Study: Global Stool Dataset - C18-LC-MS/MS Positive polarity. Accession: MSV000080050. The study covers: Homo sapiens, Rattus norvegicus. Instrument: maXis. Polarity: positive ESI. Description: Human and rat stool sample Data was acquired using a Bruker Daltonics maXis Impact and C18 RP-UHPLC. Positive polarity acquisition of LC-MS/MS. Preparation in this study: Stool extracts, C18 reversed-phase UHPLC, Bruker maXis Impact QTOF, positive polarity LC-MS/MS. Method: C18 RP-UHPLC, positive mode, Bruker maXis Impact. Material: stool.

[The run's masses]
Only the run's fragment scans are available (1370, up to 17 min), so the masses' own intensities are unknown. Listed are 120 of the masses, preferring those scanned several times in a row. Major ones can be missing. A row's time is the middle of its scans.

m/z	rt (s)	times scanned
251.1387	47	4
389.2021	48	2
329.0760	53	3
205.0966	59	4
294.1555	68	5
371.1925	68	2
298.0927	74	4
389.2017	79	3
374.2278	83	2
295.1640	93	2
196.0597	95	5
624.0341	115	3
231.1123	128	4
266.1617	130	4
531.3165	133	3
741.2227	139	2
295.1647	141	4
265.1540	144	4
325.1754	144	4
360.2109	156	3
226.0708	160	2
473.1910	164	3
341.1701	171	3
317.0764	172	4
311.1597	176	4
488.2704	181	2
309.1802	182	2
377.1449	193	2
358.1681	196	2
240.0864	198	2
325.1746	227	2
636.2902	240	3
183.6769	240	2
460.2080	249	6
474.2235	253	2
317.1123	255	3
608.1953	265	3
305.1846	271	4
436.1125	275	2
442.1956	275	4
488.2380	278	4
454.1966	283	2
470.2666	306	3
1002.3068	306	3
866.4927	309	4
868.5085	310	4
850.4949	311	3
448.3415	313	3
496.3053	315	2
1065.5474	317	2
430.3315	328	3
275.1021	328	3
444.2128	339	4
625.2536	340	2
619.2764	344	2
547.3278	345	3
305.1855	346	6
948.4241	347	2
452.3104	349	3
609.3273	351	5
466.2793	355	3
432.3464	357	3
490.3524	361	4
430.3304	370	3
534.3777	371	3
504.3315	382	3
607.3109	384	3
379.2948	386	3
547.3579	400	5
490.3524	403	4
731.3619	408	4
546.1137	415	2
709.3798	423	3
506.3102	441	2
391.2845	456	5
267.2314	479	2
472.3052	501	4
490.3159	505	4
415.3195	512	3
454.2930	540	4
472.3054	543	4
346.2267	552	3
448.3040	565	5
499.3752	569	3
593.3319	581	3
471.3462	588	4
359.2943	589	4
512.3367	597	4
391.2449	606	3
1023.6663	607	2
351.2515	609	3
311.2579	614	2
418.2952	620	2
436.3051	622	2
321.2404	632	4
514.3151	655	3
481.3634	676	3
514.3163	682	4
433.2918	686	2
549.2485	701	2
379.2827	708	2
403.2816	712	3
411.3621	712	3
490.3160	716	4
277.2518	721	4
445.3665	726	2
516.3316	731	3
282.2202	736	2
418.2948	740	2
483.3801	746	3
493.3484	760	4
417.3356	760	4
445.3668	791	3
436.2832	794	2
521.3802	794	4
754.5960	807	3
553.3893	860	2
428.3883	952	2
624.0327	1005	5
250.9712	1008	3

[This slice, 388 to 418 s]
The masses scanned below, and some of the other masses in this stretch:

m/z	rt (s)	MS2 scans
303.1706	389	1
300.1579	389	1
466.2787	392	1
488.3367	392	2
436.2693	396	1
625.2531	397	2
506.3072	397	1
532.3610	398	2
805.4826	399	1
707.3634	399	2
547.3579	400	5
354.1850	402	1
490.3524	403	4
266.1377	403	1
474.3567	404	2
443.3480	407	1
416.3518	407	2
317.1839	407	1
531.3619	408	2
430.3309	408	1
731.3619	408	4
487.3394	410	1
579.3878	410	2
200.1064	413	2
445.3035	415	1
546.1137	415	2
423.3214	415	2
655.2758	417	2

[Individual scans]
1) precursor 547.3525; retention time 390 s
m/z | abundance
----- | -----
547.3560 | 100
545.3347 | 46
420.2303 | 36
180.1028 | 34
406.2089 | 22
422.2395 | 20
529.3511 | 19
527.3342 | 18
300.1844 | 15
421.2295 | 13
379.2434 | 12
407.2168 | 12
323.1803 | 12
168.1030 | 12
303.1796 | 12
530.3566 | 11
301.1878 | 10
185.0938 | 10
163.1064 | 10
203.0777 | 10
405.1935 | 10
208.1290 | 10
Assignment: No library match. Formula: undetermined. Low-mass fragments fit 163.1064 C6H15N2O3+.

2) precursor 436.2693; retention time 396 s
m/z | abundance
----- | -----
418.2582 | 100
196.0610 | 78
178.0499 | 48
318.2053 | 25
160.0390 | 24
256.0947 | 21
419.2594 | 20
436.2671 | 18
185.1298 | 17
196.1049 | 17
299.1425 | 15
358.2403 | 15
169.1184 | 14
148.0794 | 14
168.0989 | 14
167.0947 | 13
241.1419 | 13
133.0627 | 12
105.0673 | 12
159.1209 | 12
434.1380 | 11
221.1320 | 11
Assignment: Fragment formulas: 418.2582 C24H36NO5+, 318.2053 C19H28NO3+, 241.1419 C13H21O4+, 221.1320 C17H17+, 178.0499 C9H8NO3+, 160.0390 C9H6NO2+. Ion formula probably C24H38NO6+.

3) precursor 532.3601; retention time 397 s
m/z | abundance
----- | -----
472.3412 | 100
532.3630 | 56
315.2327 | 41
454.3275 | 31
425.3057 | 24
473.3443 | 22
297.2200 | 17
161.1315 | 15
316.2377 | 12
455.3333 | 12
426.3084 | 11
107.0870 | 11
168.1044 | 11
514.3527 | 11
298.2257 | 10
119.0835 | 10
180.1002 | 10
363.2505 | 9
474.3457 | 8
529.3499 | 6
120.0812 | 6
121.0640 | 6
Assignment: Assigned product ions: 472.3412 C29H46NO4+, 425.3057 C28H41O3+. Ion formula probably C31H50NO6+.

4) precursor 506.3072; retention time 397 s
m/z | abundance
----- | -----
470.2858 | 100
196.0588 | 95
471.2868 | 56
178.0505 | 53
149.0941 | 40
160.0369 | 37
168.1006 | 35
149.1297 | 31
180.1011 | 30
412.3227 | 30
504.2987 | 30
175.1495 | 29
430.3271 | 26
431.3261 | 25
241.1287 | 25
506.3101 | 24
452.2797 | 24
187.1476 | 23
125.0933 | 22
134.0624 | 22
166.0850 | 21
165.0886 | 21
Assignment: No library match. Formula: undetermined. Losses from the precursor: 2 H2O to 470.2858.

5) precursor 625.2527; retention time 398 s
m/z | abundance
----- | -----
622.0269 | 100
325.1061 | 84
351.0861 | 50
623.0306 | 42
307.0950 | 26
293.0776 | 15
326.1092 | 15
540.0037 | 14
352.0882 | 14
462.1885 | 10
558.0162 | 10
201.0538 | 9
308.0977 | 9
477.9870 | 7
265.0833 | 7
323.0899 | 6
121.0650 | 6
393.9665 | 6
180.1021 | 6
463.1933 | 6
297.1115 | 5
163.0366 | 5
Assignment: Peaks explained: 462.1885 C27H28NO6+, 351.0861 C20H15O6+, 325.1061 C19H17O5+, 307.0950 C19H15O4+. Ion formula C36H37N2O8+; adduct and structure open.

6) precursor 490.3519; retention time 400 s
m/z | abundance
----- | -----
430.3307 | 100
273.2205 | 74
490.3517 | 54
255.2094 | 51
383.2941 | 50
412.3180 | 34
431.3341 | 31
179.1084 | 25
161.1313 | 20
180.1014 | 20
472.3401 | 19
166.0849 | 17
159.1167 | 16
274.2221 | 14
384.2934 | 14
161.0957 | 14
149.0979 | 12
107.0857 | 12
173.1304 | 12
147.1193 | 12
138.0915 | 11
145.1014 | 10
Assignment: Fragment formulas: 430.3307 C27H44NO3+, 383.2941 C26H39O2+, 273.2205 C19H29O+, 255.2094 C19H27+. Ion formula C29H48NO5+; adduct and structure open.

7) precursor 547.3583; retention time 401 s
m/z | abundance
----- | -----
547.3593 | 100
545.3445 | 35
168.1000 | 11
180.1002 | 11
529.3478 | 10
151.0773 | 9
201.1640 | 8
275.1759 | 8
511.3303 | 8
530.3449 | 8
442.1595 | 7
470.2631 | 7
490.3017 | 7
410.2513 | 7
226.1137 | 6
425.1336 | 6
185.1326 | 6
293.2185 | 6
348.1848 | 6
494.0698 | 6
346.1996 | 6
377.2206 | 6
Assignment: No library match. Formula: undetermined. Losses from the precursor: H2O to 529.3478.

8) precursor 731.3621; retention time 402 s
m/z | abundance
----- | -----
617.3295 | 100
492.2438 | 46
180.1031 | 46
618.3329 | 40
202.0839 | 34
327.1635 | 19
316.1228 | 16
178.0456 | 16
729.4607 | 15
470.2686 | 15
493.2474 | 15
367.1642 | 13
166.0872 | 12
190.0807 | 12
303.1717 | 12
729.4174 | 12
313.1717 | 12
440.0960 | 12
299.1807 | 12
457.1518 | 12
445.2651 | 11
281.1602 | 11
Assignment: Assigned ions: 327.1635 C12H22F3N4O3+, 180.1031 C7H15FNO3+, 178.0456 C10H6F2N+, 166.0872 C6H13FNO3+. Level 4: C39H45F3N8O3 | [M+H]+.

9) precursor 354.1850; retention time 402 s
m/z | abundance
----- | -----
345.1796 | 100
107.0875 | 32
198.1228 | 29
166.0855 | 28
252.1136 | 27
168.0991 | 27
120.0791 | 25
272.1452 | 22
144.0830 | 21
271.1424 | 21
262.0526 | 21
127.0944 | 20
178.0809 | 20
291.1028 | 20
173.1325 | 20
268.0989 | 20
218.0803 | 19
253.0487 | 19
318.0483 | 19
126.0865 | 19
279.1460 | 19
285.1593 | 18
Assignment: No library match. Formula: undetermined. Low-mass fragments fit 173.1325 C13H17+.

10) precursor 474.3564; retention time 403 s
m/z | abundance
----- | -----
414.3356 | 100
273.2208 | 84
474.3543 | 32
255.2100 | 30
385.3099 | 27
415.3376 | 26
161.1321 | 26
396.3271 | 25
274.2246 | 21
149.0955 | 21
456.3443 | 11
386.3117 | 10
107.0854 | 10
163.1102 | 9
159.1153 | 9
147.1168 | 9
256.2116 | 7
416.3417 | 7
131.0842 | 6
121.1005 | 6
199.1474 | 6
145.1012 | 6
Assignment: Peaks explained: 414.3356 C27H44NO2+, 385.3099 C26H41O2+, 273.2208 C19H29O+, 255.2100 C19H27+. Ion formula C29H48NO4+; adduct and structure open.

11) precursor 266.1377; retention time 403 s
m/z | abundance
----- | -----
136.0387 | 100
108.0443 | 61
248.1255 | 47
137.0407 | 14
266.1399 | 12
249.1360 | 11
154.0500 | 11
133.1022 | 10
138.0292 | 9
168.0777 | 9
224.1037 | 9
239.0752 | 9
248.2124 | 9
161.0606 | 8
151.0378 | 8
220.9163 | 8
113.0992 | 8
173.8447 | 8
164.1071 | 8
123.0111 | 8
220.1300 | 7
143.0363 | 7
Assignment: Fragments: 154.0500 C7H8NO3+, 136.0387 C7H6NO2+, 108.0443 C6H6NO+. Ion formula C14H20NO4+; adduct and structure open.

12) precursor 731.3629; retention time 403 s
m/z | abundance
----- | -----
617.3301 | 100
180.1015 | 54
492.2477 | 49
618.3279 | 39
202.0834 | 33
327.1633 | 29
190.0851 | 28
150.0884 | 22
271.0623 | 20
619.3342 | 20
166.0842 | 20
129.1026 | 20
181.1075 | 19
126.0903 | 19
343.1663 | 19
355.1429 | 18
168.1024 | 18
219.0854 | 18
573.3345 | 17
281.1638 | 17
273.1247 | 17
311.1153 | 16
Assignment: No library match. Formula: undetermined. Low-mass fragments fit 129.1026 C6H13N2O+.

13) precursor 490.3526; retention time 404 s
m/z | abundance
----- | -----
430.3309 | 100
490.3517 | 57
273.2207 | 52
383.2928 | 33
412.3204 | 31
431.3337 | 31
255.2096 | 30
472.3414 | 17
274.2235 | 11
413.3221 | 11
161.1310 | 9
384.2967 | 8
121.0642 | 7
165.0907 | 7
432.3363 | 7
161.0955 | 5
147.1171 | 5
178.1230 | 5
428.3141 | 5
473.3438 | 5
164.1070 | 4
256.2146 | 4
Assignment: Peaks explained: 472.3414 C29H46NO4+, 430.3309 C27H44NO3+, 412.3204 C27H42NO2+, 383.2928 C26H39O2+, 273.2207 C19H29O+, 255.2096 C19H27+. C29H48NO5+; most likely C29H47NO5 as [M+H]+. No structure assigned. Likely class: Steroids and steroid derivatives.
Candidates for C29H47NO5 [M+H]+, with the chance of each: CC(=O)OC1CC(CO)CNC12OC1CC3C4CCC5CC(O)CCC5(C)C4CCC3(C)C1C2C (in silico), p=15%; CC(=O)OC1CCC2(C)C(CCC3C2CCC2(C)C3CC3OC4(NCC(CO)CC4O)C(C)C32)C1 (in silico), p=3%; something else, p=82%

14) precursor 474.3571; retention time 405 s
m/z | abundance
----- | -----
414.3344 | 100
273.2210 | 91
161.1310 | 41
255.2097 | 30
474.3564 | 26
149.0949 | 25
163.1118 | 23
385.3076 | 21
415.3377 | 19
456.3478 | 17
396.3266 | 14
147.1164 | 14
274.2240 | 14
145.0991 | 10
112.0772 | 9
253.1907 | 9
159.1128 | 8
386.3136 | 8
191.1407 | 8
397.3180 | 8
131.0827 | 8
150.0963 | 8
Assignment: Assigned product ions: 414.3344 C27H44NO2+, 273.2210 C19H29O+, 255.2097 C19H27+, 163.1118 C11H15O+, 161.1310 C12H17+, 149.0949 C10H13O+. Ion formula C29H48NO4+; adduct and structure open. Likely class: Steroids and steroid derivatives.

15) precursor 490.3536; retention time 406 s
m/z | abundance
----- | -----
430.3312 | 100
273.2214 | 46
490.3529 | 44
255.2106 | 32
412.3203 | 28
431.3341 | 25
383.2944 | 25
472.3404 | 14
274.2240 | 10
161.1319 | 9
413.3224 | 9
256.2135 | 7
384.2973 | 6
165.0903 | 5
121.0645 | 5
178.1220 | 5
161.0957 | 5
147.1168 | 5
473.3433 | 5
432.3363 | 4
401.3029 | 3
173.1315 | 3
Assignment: Peaks explained: 430.3312 C27H44NO3+, 273.2214 C19H29O+, 255.2106 C19H27+. C29H48NO5+; most likely C29H47NO5 as [M+H]+. No structure assigned.
Candidates for C29H47NO5 [M+H]+, with the chance of each: CC(=O)OC1CC(CO)CNC12OC1CC3C4CCC5CC(O)CCC5(C)C4CCC3(C)C1C2C (in silico), p=15%; CC(=O)OC1CCC2(C)C(CCC3C2CCC2(C)C3CC3OC4(NCC(CO)CC4O)C(C)C32)C1 (in silico), p=3%; something else, p=82%

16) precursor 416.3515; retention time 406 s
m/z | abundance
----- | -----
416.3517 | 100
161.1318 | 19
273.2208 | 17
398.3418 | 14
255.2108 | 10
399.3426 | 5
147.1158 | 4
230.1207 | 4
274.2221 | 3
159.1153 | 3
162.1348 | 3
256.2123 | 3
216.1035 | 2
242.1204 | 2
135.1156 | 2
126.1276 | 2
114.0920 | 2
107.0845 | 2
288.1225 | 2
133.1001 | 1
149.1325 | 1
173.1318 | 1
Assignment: Assigned product ions: 398.3418 C27H44NO+, 273.2208 C19H29O+, 255.2108 C19H27+, 161.1318 C12H17+. Formula C27H45NO2, ion [M+H]+. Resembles Tomatidine (C1CC2(C)C(CCC3C2CCC2(C)C3CC3OC4(CCC(C)CN4)C(C)C32)CC1O) but not peak for peak; possibly an isomer.

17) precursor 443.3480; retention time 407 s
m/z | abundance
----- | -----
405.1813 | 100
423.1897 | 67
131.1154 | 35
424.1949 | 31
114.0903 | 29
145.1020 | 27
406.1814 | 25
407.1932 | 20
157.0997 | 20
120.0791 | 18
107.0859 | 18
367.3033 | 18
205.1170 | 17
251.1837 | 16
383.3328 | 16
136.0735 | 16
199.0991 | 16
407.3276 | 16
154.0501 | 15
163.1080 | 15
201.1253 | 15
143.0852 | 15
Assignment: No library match. Formula: undetermined. Losses from the precursor: 2 H2O to 407.3276. Low-mass fragments fit 154.0501 C7H8NO3+, 143.0852 C11H11+, 107.0859 C8H11+.

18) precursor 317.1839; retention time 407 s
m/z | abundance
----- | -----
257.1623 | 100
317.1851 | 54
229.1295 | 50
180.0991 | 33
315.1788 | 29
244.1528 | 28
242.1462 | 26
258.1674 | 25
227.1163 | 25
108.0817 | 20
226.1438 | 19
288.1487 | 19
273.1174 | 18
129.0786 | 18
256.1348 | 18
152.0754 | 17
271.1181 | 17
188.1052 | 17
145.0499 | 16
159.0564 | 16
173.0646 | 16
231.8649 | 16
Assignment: Ion formula probably C18H25N2O3+. A better scan would help confirm this. Much of the strong signal is not assigned to this ion.

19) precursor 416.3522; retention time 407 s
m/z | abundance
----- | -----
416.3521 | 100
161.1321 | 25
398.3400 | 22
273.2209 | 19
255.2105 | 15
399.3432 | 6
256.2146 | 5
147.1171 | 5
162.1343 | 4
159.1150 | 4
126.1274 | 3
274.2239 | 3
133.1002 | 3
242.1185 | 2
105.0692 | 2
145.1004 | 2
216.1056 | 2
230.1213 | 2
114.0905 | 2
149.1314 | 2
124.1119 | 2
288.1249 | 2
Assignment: Fragment formulas: 398.3400 C27H44NO+, 161.1321 C12H17+. C27H45NO2, [M+H]+: Tomatidine or an isomer (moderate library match). CC1CCC2(NC1)OC1CC3C4CCC5CC(O)CCC5(C)C4CCC3(C)C1C2C

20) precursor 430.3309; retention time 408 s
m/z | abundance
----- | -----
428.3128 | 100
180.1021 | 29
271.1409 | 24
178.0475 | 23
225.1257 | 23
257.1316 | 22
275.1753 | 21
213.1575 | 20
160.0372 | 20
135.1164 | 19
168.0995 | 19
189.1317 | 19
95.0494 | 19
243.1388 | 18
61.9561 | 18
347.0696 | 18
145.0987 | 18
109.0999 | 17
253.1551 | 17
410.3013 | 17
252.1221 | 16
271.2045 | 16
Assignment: Assigned ions: 225.1257 C16H17O+, 180.1021 C10H14NO2+, 135.1164 C10H15+. Ion formula probably C27H44NO3+. Much of the strong signal is not assigned to this ion.

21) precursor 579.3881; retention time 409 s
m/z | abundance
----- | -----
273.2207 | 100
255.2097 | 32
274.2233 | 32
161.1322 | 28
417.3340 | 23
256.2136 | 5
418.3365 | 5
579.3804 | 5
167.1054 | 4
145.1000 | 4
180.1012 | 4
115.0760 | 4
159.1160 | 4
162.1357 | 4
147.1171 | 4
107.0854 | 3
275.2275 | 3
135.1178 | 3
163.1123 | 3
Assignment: Fragments: 417.3340 C27H45O3+, 273.2207 C19H29O+, 255.2097 C19H27+, 161.1322 C12H17+. Likely Timosaponin a1, CC1CCC2(OC1)OC1CC3C4CCC5CC(OC6OC(CO)C(O)C(O)C6O)CCC5(C)C4CCC3(C)C1C2C or a close isomer (C33H54O8, [M+H]+).
Candidates, with the chance of each: Timosaponin a1, CC1CCC2(OC1)OC1CC3C4CCC5CC(OC6OC(CO)C(O)C(O)C6O)CCC5(C)C4CCC3(C)C1C2C as [M+H]+, p=48%; Asparagoside B, CC(CCC1(O)OC2CC3C4CCC5CC(O)CCC5(C)C4CCC3(C)C2C1C)COC1OC(CO)C(O)C(O)C1O as [M+H-H2O]+, p=5%; CC1CCC2(OC1)OC1CC3C4CCC5CC(OC(O)C(O)=C(O)C(O)CCO)CCC5(C)C4CCC3(C)C1C2C as [M+H]+, p=3%; something else, p=44%

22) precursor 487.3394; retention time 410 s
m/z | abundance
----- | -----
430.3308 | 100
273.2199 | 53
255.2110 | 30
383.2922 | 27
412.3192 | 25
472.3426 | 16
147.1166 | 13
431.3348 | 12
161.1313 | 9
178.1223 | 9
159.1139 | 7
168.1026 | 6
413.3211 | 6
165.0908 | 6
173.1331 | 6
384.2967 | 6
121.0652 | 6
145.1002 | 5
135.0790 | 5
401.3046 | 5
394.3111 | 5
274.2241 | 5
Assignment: Ion formula probably C30H47O5+. A better scan would help confirm this.

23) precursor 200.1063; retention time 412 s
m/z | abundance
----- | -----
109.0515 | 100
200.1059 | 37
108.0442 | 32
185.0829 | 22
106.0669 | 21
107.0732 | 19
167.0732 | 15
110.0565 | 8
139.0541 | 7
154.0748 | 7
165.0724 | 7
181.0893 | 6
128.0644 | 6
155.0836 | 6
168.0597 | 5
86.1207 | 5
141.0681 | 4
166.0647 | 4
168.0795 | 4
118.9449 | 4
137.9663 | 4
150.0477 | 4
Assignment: Peaks explained: 166.0647 C12H8N+, 139.0541 C11H7+, 108.0442 C6H6NO+. C13H14NO+; most likely C13H13NO as [M+H]+. No structure assigned.

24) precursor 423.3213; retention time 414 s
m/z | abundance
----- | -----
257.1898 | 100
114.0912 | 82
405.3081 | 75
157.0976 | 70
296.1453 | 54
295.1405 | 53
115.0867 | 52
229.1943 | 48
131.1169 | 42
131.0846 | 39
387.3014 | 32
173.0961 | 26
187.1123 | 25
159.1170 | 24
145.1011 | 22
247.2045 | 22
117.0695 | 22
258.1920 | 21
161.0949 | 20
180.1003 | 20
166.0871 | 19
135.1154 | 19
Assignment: Ion formula probably C24H43N2O4+. Another ion of the same compound would help confirm this.

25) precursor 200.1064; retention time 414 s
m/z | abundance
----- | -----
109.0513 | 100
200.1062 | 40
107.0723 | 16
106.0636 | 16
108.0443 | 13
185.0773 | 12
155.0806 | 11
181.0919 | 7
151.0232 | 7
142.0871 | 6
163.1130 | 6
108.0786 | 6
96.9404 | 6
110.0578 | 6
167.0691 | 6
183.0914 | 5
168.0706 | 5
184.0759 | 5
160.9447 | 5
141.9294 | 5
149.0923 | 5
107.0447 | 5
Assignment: C13H14NO+; most likely C13H13NO as [M+H]+. No structure assigned.
Candidates for C13H13NO [M+H]+, with the chance of each: p-(p-Toluidino)phenol, Cc1ccc(Nc2ccc(O)cc2)cc1, p=22%; something else, p=78%

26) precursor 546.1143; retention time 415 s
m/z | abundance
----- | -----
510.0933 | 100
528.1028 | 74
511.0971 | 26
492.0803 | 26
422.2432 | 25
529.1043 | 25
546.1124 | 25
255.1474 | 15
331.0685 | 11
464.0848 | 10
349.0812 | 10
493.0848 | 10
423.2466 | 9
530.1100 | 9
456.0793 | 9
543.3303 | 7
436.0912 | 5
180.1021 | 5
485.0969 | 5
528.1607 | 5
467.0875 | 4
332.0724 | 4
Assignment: Assigned product ions: 528.1028 C27H18N3O9+, 510.0933 C27H16N3O8+, 492.0803 C27H14N3O7+, 464.0848 C26H14N3O6+, 349.0812 C19H13N2O5+, 331.0685 C19H11N2O4+. C27H20N3O10+; most likely C27H19N3O10 as [M+H]+. No structure assigned.
Candidates for C27H19N3O10 [M+H]+, with the chance of each: O=C(O)c1cc(N=C2C=C(Nc3ccc(O)c(C(=O)O)c3)C(=Nc3ccc(O)c(C(=O)O)c3)C=C2O)ccc1O, p=13%; something else, p=87%

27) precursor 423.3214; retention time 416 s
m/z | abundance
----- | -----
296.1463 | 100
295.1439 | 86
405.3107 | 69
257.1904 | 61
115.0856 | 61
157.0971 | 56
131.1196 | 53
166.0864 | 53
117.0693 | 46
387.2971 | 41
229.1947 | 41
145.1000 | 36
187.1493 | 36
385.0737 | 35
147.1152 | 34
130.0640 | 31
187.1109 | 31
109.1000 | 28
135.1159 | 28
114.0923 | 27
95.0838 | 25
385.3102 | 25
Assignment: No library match. Formula: undetermined. Losses from the precursor: H2O to 405.3107. Low-mass fragments fit 166.0864 C9H12NO2+, 145.1000 C11H13+, 130.0640 C9H8N+, 117.0693 C9H9+, 115.0856 C5H11N2O+. Often a marker: 130.0640 (indole methylene); isomers are possible.

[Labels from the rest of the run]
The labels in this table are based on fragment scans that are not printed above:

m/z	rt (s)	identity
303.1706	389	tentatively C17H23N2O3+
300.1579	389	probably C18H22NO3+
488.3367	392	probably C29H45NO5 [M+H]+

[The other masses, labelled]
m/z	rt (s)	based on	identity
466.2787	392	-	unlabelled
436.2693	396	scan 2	tentatively C24H38NO6+
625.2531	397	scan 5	probably C36H37N2O8+
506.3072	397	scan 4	unlabelled
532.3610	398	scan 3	tentatively C31H50NO6+
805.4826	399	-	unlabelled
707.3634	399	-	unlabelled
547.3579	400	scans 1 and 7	unlabelled
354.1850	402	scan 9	unlabelled
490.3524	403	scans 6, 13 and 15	probably C29H47NO5 [M+H]+
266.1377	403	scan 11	C14H20NO4+
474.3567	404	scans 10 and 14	C29H48NO4+
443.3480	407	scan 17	unlabelled
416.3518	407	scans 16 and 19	tentatively Tomatidine or an isomer, C27H45NO2 [M+H]+
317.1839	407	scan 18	tentatively C18H25N2O3+ (the spectrum may be mixed)
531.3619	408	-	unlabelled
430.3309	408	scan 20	tentatively C27H44NO3+ (the spectrum may be mixed)
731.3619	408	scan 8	probably C39H45F3N8O3 [M+H]+
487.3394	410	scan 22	tentatively C30H47O5+
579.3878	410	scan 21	likely Timosaponin a1 or an isomer, C33H54O8 [M+H]+
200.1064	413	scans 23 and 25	probably C13H13NO [M+H]+
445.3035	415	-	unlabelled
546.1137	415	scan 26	probably C27H19N3O10 [M+H]+
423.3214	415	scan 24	tentatively C24H43N2O4+
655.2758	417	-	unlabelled